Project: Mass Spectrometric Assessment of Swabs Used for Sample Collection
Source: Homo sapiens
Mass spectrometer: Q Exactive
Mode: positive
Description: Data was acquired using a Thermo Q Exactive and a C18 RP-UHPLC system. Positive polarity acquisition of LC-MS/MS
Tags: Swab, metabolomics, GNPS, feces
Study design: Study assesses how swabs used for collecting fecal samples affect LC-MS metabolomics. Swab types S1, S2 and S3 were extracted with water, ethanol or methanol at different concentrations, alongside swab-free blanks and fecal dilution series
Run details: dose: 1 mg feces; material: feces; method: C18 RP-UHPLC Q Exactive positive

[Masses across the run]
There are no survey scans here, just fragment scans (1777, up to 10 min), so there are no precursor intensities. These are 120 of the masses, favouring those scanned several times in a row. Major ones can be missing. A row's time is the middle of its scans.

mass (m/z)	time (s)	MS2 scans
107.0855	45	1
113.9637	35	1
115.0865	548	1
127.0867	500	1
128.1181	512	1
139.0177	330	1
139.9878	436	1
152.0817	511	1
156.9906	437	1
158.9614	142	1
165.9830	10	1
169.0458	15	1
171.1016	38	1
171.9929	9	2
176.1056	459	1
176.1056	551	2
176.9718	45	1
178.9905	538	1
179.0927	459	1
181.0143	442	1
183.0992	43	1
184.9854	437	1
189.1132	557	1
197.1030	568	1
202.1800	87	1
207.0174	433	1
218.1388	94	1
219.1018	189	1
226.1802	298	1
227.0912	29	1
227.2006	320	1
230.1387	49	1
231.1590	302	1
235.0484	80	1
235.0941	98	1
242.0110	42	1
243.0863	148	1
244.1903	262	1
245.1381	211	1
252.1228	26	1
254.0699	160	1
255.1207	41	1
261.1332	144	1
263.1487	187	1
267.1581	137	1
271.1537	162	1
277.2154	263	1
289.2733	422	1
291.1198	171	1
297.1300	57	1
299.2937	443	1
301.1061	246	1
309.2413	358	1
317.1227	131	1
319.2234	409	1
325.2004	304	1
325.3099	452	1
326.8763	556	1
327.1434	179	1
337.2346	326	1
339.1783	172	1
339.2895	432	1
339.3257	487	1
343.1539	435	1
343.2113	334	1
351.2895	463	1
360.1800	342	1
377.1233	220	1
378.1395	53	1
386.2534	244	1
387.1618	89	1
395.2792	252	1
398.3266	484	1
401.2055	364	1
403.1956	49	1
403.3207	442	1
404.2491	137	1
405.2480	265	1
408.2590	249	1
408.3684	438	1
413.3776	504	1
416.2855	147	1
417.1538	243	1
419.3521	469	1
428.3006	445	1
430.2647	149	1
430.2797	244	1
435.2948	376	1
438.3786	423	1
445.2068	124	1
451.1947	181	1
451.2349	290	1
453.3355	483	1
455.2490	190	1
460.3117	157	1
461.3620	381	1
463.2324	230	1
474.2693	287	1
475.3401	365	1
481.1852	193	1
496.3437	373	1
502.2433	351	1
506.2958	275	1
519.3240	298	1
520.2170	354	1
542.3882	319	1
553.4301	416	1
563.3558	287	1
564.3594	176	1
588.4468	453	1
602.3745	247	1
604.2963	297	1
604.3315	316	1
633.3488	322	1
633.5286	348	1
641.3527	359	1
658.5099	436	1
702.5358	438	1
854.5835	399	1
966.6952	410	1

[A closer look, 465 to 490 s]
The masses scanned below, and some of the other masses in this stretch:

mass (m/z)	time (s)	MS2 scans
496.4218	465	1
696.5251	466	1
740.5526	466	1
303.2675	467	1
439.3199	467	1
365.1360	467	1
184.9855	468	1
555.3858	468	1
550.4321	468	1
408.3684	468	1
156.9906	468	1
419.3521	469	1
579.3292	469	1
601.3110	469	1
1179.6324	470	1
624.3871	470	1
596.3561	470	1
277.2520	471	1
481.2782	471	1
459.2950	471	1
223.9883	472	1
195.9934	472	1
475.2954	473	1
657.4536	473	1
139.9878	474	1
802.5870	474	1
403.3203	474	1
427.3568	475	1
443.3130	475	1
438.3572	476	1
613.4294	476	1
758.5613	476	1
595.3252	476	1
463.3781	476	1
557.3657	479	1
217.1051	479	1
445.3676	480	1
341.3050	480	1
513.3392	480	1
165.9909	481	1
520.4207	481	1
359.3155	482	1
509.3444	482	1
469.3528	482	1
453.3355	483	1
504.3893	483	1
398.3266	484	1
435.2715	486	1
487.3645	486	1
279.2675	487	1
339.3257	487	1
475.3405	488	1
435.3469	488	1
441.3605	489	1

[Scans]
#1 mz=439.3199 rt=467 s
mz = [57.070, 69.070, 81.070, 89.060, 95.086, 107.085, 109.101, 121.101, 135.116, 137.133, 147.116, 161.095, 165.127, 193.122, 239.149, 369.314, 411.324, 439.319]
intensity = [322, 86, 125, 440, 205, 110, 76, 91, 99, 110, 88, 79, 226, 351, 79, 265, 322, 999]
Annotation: Ion formula probably C29H43O3+.
Peak assignments:
- m/z 439.319 precursor
- m/z 411.324 C28H43O2+
- m/z 369.314 C26H41O+
- m/z 193.122 C12H17O2+
- m/z 165.127 C11H17O+
- m/z 161.095 C11H13O+
- m/z 147.116 C11H15+
- m/z 137.133 C10H17+
- m/z 121.101 C9H13+
- m/z 109.101 C8H13+
- m/z 107.085 C8H11+
- m/z 95.086 C7H11+
- m/z 81.070 C6H9+
- m/z 69.070 C5H9+
- m/z 57.070 C4H9+

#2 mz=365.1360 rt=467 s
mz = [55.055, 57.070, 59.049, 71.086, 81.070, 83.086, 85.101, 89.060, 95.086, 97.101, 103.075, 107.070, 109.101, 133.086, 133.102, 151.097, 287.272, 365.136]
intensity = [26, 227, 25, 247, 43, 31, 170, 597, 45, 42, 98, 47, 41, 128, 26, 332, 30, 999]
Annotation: Ion formula probably C20H22NaO5+. This scan alone may not settle the call.
Peak assignments:
- m/z 365.136 precursor
- m/z 151.097 C6H15O4+
- m/z 133.102 C10H13+
- m/z 109.101 C8H13+
- m/z 107.070 C4H11O3+
- m/z 103.075 C5H11O2+
- m/z 97.101 C7H13+
- m/z 95.086 C7H11+
- m/z 85.101 C6H13+
- m/z 83.086 C6H11+
- m/z 81.070 C6H9+
- m/z 71.086 C5H11+
- m/z 59.049 C3H7O+
- m/z 57.070 C4H9+
- m/z 55.055 C4H7+

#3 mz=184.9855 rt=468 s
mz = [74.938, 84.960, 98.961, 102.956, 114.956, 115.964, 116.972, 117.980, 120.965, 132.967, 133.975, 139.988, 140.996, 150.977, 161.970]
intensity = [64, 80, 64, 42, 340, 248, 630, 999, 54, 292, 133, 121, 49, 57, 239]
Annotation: Likely inorganic or metal-containing ion.

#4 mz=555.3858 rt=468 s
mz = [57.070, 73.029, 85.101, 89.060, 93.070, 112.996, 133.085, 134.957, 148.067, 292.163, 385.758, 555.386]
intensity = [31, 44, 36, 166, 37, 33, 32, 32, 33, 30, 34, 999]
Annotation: Low-mass fragments fit 93.070 C7H9+, 89.060 C4H9O2+, 85.101 C6H13+, 73.029 C3H5O2+, 57.070 C4H9+. Formula: undetermined. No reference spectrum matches.

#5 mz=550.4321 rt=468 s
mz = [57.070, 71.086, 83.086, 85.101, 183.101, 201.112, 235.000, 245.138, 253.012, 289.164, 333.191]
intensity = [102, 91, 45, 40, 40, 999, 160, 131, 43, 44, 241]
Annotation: Low-mass fragments fit 71.086 C5H11+, 57.070 C4H9+. Candidate ion formulas, none certain: C29H60NO8+, score 0.19. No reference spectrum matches.

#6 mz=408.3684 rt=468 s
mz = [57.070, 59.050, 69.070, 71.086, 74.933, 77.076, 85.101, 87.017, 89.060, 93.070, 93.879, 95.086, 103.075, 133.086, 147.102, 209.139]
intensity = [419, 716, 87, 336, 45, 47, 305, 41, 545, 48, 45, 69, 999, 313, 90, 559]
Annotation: [M+NH4]+ of C22H46O5; a weak lead is 1-[2-[2-[2-(2-methoxyethoxy)ethoxy]ethoxy]ethoxy]tridecane, CCCCCCCCCCCCCOCCOCCOCCOCCOC or something close to it. Likely class: Organooxygen compounds.
Peak assignments:
- m/z 209.139 C9H21O5+
- m/z 147.102 C7H15O3+
- m/z 103.075 C5H11O2+
- m/z 95.086 C7H11+
- m/z 93.070 C7H9+
- m/z 85.101 C6H13+
- m/z 71.086 C5H11+
- m/z 69.070 C5H9+
- m/z 59.050 C3H7O+
- m/z 57.070 C4H9+

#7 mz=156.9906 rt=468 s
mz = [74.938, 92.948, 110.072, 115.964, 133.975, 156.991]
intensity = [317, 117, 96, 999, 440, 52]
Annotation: Likely inorganic or metal-containing ion.

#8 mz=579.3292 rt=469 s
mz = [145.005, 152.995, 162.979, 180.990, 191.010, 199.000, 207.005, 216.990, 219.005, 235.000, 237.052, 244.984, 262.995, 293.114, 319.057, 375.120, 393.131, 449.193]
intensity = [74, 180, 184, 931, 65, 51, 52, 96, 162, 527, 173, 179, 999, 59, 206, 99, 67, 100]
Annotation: Ion formula probably C28H52O10P+.
Peak assignments:
- m/z 449.193 C20H34O9P+
- m/z 393.131 C16H26O9P+
- m/z 293.114 C12H22O6P+
- m/z 262.995 C8H8O8P+
- m/z 244.984 C8H6O7P+
- m/z 237.052 C8H14O6P+
- m/z 235.000 C7H8O7P+
- m/z 219.005 C7H8O6P+
- m/z 216.990 C7H6O6P+
- m/z 207.005 C6H8O6P+
- m/z 199.000 C4H8O7P+
- m/z 191.010 C6H8O5P+
- m/z 180.990 C4H6O6P+
- m/z 162.979 C4H4O5P+
- m/z 152.995 C3H6O5P+
- m/z 145.005 C5H6O3P+

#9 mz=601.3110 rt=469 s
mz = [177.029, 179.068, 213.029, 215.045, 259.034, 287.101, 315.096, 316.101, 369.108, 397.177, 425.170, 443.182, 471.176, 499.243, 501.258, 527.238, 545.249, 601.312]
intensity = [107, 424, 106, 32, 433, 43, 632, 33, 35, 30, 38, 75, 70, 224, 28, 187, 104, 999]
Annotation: Likely formula C28H51O10P ([M+Na]+, ion C28H51NaO10P+).
Peak assignments:
- m/z 601.312 precursor
- m/z 545.249 C24H43NaO10P+
- m/z 527.238 C24H41NaO9P+
- m/z 501.258 C23H43NaO8P+
- m/z 471.176 C20H33NaO9P+
- m/z 443.182 C19H33NaO8P+
- m/z 425.170 C19H31NaO7P+
- m/z 397.177 C18H31NaO6P+
- m/z 369.108 C15H23NaO7P+
- m/z 315.096 C12H21NaO6P+
- m/z 287.101 C11H21NaO5P+
- m/z 259.034 C8H13NaO6P+
- m/z 215.045 C7H13NaO4P+
- m/z 213.029 C7H11NaO4P+
- m/z 179.068 C8H12NaO3+
- m/z 177.029 C4H11NaO4P+

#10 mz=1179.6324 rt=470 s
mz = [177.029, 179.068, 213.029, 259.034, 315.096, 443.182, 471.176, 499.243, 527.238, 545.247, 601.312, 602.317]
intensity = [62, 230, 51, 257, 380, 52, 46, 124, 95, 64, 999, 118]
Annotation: Comes out with scan 9, and together they fit one molecule, C28H51O10P, as [M+Na]+ there and [2M+Na]+ here. The ion is then C56H102NaO20P2+.

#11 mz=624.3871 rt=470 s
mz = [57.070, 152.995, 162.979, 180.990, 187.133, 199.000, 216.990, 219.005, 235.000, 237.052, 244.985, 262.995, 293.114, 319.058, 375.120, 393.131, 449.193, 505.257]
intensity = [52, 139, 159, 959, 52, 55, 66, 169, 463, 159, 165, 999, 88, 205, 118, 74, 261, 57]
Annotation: Ion formula probably C30H59NO10P+.
Peak assignments:
- m/z 319.058 C12H16O8P+
- m/z 293.114 C12H22O6P+
- m/z 262.995 C8H8O8P+
- m/z 244.985 C8H6O7P+
- m/z 237.052 C8H14O6P+
- m/z 235.000 C7H8O7P+
- m/z 219.005 C7H8O6P+
- m/z 216.990 C7H6O6P+
- m/z 199.000 C4H8O7P+
- m/z 187.133 C10H19O3+
- m/z 180.990 C4H6O6P+
- m/z 162.979 C4H4O5P+
- m/z 152.995 C3H6O5P+
- m/z 57.070 C4H9+

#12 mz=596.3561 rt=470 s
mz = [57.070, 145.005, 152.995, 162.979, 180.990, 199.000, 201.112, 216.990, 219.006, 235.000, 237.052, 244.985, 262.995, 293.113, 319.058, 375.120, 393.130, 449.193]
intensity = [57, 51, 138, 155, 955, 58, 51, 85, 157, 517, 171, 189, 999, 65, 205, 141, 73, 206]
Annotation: Appears at about the same time as scan 9, and the two masses fit one molecule, C28H51O10P, as [M+Na]+ there and [M+NH4]+ here. That would make the ion C28H55NO10P+.
Peak assignments:
- m/z 319.058 C12H16O8P+
- m/z 293.113 C12H22O6P+
- m/z 262.995 C8H8O8P+
- m/z 244.985 C8H6O7P+
- m/z 237.052 C8H14O6P+
- m/z 235.000 C7H8O7P+
- m/z 219.006 C7H8O6P+
- m/z 216.990 C7H6O6P+
- m/z 201.112 C10H17O4+
- m/z 199.000 C4H8O7P+
- m/z 180.990 C4H6O6P+
- m/z 162.979 C4H4O5P+
- m/z 152.995 C3H6O5P+
- m/z 145.005 C5H6O3P+
- m/z 57.070 C4H9+

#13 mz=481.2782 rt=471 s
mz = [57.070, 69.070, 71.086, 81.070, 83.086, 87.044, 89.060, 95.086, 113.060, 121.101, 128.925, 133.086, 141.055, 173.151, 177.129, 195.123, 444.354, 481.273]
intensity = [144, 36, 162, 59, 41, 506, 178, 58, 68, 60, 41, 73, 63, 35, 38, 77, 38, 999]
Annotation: Low-mass fragments fit 121.101 C9H13+, 95.086 C7H11+, 89.060 C4H9O2+, 87.044 C4H7O2+, 83.086 C6H11+, 81.070 C6H9+, 71.086 C5H11+, 69.070 C5H9+, 57.070 C4H9+. Candidate ion formulas, none certain: C26H41O8+, score 0.47. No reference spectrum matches.

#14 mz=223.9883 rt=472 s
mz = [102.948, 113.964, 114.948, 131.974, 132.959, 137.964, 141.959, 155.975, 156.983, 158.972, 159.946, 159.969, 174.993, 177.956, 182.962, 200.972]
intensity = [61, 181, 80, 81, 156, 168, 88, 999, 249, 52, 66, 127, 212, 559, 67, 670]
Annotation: Likely inorganic or metal-containing ion.

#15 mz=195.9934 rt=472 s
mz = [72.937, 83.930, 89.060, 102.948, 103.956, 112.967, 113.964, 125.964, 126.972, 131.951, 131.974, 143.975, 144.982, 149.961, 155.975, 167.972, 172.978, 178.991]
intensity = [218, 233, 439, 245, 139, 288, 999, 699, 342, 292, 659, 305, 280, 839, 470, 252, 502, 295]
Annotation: Likely inorganic or metal-containing ion.

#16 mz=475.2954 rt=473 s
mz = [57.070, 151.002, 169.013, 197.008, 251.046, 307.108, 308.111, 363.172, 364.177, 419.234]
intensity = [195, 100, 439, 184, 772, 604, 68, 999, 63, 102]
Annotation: [M+H]+ of C28H43O4P; best candidate, uncertain: bis(2,4-ditert-butylphenyl) hydrogen phosphate, CC(C)(C)c1ccc(OP(=O)(O)Oc2ccc(C(C)(C)C)cc2C(C)(C)C)c(C(C)(C)C)c1.
Ranked candidates for C28H43O4P [M+H]+:
- bis(2,4-ditert-butylphenyl) hydrogen phosphate, CC(C)(C)c1ccc(OP(=O)(O)Oc2ccc(C(C)(C)C)cc2C(C)(C)C)c(C(C)(C)C)c1 (68%)
- not listed (32%)
Peak assignments:
- m/z 419.234 C24H36O4P+
- m/z 363.172 C20H28O4P+
- m/z 307.108 C16H20O4P+
- m/z 251.046 C12H12O4P+
- m/z 57.070 C4H9+

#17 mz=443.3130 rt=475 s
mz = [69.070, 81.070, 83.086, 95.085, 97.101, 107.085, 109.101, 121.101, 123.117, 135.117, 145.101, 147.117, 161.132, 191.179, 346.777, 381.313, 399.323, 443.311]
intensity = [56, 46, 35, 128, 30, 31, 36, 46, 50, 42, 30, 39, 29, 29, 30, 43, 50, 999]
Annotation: Ion formula probably C26H44NaO4+.
Ranked candidates for C26H44O4 [M+Na]+:
- Obeticholic acid, CCC1C(O)C2C3CCC(C(C)CCC(=O)O)C3(C)CCC2C2(C)CCC(O)CC12 (35%)
- not listed (65%)
Peak assignments:
- m/z 443.311 precursor
- m/z 399.323 C25H44NaO2+
- m/z 381.313 C25H42NaO+
- m/z 191.179 C14H23+
- m/z 161.132 C12H17+
- m/z 147.117 C11H15+
- m/z 145.101 C11H13+
- m/z 135.117 C10H15+
- m/z 123.117 C9H15+
- m/z 121.101 C9H13+
- m/z 109.101 C8H13+
- m/z 107.085 C8H11+
- m/z 97.101 C7H13+
- m/z 95.085 C7H11+
- m/z 83.086 C6H11+
- m/z 81.070 C6H9+
- m/z 69.070 C5H9+

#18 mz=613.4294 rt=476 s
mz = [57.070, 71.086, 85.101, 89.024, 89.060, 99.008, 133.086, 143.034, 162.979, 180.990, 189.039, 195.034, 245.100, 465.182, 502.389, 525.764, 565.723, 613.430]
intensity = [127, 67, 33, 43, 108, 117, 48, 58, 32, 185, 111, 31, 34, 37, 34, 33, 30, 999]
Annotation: Low-mass fragments fit 99.008 C4H3O3+, 89.060 C4H9O2+, 89.024 C3H5O3+, 85.101 C6H13+, 71.086 C5H11+, 57.070 C4H9+. Formula: undetermined. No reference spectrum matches.

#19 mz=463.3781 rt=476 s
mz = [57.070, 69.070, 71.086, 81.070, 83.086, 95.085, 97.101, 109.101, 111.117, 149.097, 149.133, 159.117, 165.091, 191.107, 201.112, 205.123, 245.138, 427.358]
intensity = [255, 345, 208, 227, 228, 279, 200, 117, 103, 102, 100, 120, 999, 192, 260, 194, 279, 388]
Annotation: [M+H]+ of C29H50O4; a weak lead is Cc1c(C)c2c(c(C)c1O)CCC(C)(CCCC(C)CCCC(C)(O)CCCC(C)(C)O)O2 or something close to it.
Ranked candidates for C29H50O4 [M+H]+:
- Cc1c(C)c2c(c(C)c1O)CCC(C)(CCCC(C)CCCC(C)(O)CCCC(C)(C)O)O2 (14%)
- Cc1c(C)c2c(c(C)c1O)CCC(C)(CCCC(C)CC(O)CC(C)CCCC(C)(C)O)O2 (5%)
- not listed (81%)
Peak assignments:
- m/z 427.358 C29H47O2+
- m/z 205.123 C13H17O2+
- m/z 201.112 C10H17O4+
- m/z 191.107 C12H15O2+
- m/z 165.091 C10H13O2+
- m/z 159.117 C12H15+
- m/z 149.133 C11H17+
- m/z 149.097 C10H13O+
- m/z 111.117 C8H15+
- m/z 109.101 C8H13+
- m/z 97.101 C7H13+
- m/z 95.085 C7H11+
- m/z 83.086 C6H11+
- m/z 81.070 C6H9+
- m/z 71.086 C5H11+
- m/z 69.070 C5H9+
- m/z 57.070 C4H9+

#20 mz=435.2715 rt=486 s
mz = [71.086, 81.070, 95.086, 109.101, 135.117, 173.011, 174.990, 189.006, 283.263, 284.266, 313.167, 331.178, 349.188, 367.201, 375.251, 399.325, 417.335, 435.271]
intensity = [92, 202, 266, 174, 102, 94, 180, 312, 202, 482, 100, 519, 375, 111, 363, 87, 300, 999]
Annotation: Neutral losses: C2H4O2 to 375.251. Low-mass fragments fit 135.117 C10H15+, 109.101 C8H13+, 95.086 C7H11+, 81.070 C6H9+, 71.086 C5H11+. Formula: undetermined. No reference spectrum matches.

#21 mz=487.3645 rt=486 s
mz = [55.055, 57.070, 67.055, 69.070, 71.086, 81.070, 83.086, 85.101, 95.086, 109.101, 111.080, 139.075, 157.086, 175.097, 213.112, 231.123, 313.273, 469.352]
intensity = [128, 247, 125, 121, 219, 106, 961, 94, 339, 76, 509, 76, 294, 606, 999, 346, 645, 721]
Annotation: Ion formula probably C27H51O7+.
Peak assignments:
- m/z 469.352 C27H49O6+
- m/z 313.273 C19H37O3+
- m/z 231.123 C11H19O5+
- m/z 213.112 C11H17O4+
- m/z 175.097 C8H15O4+
- m/z 157.086 C8H13O3+
- m/z 139.075 C8H11O2+
- m/z 111.080 C7H11O+
- m/z 109.101 C8H13+
- m/z 95.086 C7H11+
- m/z 85.101 C6H13+
- m/z 83.086 C6H11+
- m/z 81.070 C6H9+
- m/z 71.086 C5H11+
- m/z 69.070 C5H9+
- m/z 67.055 C5H7+
- m/z 57.070 C4H9+
- m/z 55.055 C4H7+

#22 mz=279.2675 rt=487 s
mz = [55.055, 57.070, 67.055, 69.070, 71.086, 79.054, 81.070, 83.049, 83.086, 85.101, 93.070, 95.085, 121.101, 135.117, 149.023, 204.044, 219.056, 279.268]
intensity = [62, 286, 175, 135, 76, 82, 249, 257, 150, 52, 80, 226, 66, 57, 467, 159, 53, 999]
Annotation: Ion formula C19H35O+; adduct and structure open.
Ranked candidates for C19H34O [M+H]+:
- nonadec-1-yn-4-one, C#CCC(=O)CCCCCCCCCCCCCCC (7%)
- C#CC(O)C=CCCCCCCCCCCCCCC (in silico) (5%)
- not listed (88%)
Peak assignments:
- m/z 279.268 precursor
- m/z 135.117 C10H15+
- m/z 121.101 C9H13+
- m/z 95.085 C7H11+
- m/z 93.070 C7H9+
- m/z 85.101 C6H13+
- m/z 83.086 C6H11+
- m/z 83.049 C5H7O+
- m/z 81.070 C6H9+
- m/z 79.054 C6H7+
- m/z 71.086 C5H11+
- m/z 69.070 C5H9+
- m/z 67.055 C5H7+
- m/z 57.070 C4H9+
- m/z 55.055 C4H7+

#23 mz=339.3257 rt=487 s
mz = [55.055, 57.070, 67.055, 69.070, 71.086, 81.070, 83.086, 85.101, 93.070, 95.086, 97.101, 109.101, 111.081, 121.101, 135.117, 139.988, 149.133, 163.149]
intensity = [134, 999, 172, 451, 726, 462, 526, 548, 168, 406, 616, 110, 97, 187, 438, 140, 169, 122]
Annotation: Likely formula C22H44O3 ([M+H-H2O]+, ion C22H43O2+). Likely class: Fatty Acyls.
Peak assignments:
- m/z 163.149 C12H19+
- m/z 149.133 C11H17+
- m/z 135.117 C10H15+
- m/z 121.101 C9H13+
- m/z 111.081 C7H11O+
- m/z 109.101 C8H13+
- m/z 97.101 C7H13+
- m/z 95.086 C7H11+
- m/z 93.070 C7H9+
- m/z 85.101 C6H13+
- m/z 83.086 C6H11+
- m/z 81.070 C6H9+
- m/z 71.086 C5H11+
- m/z 69.070 C5H9+
- m/z 67.055 C5H7+
- m/z 57.070 C4H9+
- m/z 55.055 C4H7+

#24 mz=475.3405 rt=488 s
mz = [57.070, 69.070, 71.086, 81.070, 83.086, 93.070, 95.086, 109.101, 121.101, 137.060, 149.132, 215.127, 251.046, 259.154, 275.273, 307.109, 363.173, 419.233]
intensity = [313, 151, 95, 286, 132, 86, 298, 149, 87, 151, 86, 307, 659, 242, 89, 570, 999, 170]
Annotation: Low-mass fragments fit 149.132 C11H17+, 121.101 C9H13+, 109.101 C8H13+, 95.086 C7H11+, 93.070 C7H9+, 83.086 C6H11+, 81.070 C6H9+, 71.086 C5H11+, 69.070 C5H9+, 57.070 C4H9+. Formula: undetermined. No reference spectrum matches.

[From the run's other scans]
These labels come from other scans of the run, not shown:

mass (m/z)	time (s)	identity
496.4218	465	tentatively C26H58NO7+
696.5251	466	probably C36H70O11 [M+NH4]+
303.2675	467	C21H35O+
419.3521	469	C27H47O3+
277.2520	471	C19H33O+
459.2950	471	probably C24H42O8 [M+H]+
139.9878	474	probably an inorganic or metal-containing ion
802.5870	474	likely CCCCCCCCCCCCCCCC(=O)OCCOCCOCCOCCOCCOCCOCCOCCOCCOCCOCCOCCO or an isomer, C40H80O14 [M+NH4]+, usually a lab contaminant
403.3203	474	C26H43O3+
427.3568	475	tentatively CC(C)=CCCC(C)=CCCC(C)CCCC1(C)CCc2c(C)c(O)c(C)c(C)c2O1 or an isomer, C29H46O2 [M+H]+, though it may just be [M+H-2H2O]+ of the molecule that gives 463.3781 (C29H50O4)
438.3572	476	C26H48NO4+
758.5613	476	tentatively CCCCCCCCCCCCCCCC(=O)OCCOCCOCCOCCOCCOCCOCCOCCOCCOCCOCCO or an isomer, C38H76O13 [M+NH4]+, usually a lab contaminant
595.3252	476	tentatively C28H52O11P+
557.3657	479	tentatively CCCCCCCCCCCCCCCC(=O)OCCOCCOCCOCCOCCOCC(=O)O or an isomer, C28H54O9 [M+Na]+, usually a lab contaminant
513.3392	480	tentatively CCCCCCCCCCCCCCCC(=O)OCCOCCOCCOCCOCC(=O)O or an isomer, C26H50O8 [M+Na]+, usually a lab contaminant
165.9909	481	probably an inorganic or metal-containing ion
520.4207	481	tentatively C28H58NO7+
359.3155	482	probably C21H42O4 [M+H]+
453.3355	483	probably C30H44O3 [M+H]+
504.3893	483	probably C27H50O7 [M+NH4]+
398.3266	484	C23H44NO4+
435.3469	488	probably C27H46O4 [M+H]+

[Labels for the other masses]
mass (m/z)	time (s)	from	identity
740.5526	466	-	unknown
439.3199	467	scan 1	tentatively C29H43O3+
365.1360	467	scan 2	tentatively C20H22NaO5+
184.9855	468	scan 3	probably an inorganic or metal-containing ion
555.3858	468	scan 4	unknown
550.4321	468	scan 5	unknown
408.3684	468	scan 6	tentatively 1-[2-[2-[2-(2-methoxyethoxy)ethoxy]ethoxy]ethoxy]tridecane or an isomer, C22H46O5 [M+NH4]+, usually a lab contaminant
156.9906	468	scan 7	probably an inorganic or metal-containing ion
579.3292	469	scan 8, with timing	probably [M+H]+ of the molecule that gives 601.3110 (C28H51O10P)
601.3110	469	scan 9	probably C28H51O10P [M+Na]+
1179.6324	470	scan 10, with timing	probably [2M+Na]+ of the molecule that gives 601.3110 (C28H51O10P)
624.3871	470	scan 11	tentatively C30H59NO10P+
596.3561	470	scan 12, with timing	probably [M+NH4]+ of the molecule that gives 601.3110 (C28H51O10P)
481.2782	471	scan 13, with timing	probably [M+Na]+ of the molecule that gives 459.2950 (C24H42O8)
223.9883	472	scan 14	probably an inorganic or metal-containing ion
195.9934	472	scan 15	probably an inorganic or metal-containing ion
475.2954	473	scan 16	tentatively bis(2,4-ditert-butylphenyl) hydrogen phosphate, C28H43O4P [M+H]+, usually a lab contaminant
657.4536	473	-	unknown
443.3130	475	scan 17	tentatively C26H44NaO4+
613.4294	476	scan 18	unknown
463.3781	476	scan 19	tentatively Cc1c(C)c2c(c(C)c1O)CCC(C)(CCCC(C)CCCC(C)(O)CCCC(C)(C)O)O2 or an isomer, C29H50O4 [M+H]+
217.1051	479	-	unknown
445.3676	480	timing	probably [M+H-H2O]+ of the molecule that gives 463.3781 (C29H50O4)
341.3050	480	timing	probably [M+H-H2O]+ of the molecule that gives 359.3155 (C21H42O4)
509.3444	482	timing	probably [M+Na]+ of the molecule that gives 504.3893 (C27H50O7)
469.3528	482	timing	probably [M+H-H2O]+ of the molecule that gives 504.3893 (C27H50O7)
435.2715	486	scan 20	unknown
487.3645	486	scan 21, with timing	probably [M+H]+ of the molecule that gives 504.3893 (C27H50O7)
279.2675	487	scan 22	C19H35O+
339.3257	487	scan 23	probably C22H44O3 [M+H-H2O]+
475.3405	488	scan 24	unknown
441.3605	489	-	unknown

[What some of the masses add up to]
- At 469 s, 4 masses probably come from one molecule, C28H51O10P: 601.3110 [M+Na]+, 579.3292 [M+H]+, 596.3561 [M+NH4]+ and 1179.6324 [2M+Na]+.
- At 471 s, 2 masses probably come from one molecule, C24H42O8: 459.2950 [M+H]+ and 481.2782 [M+Na]+.
- At 476 s, 2 masses probably come from one molecule, tentatively Cc1c(C)c2c(c(C)c1O)CCC(C)(CCCC(C)CCCC(C)(O)CCCC(C)(C)O)O2 or an isomer (C29H50O4): 463.3781 [M+H]+ and 445.3676 [M+H-H2O]+.
- At 482 s, 2 masses probably come from one molecule, C21H42O4: 359.3155 [M+H]+ and 341.3050 [M+H-H2O]+.
- At 483 s, 4 masses probably come from one molecule, C27H50O7: 504.3893 [M+NH4]+, 487.3645 [M+H]+, 509.3444 [M+Na]+ and 469.3528 [M+H-H2O]+.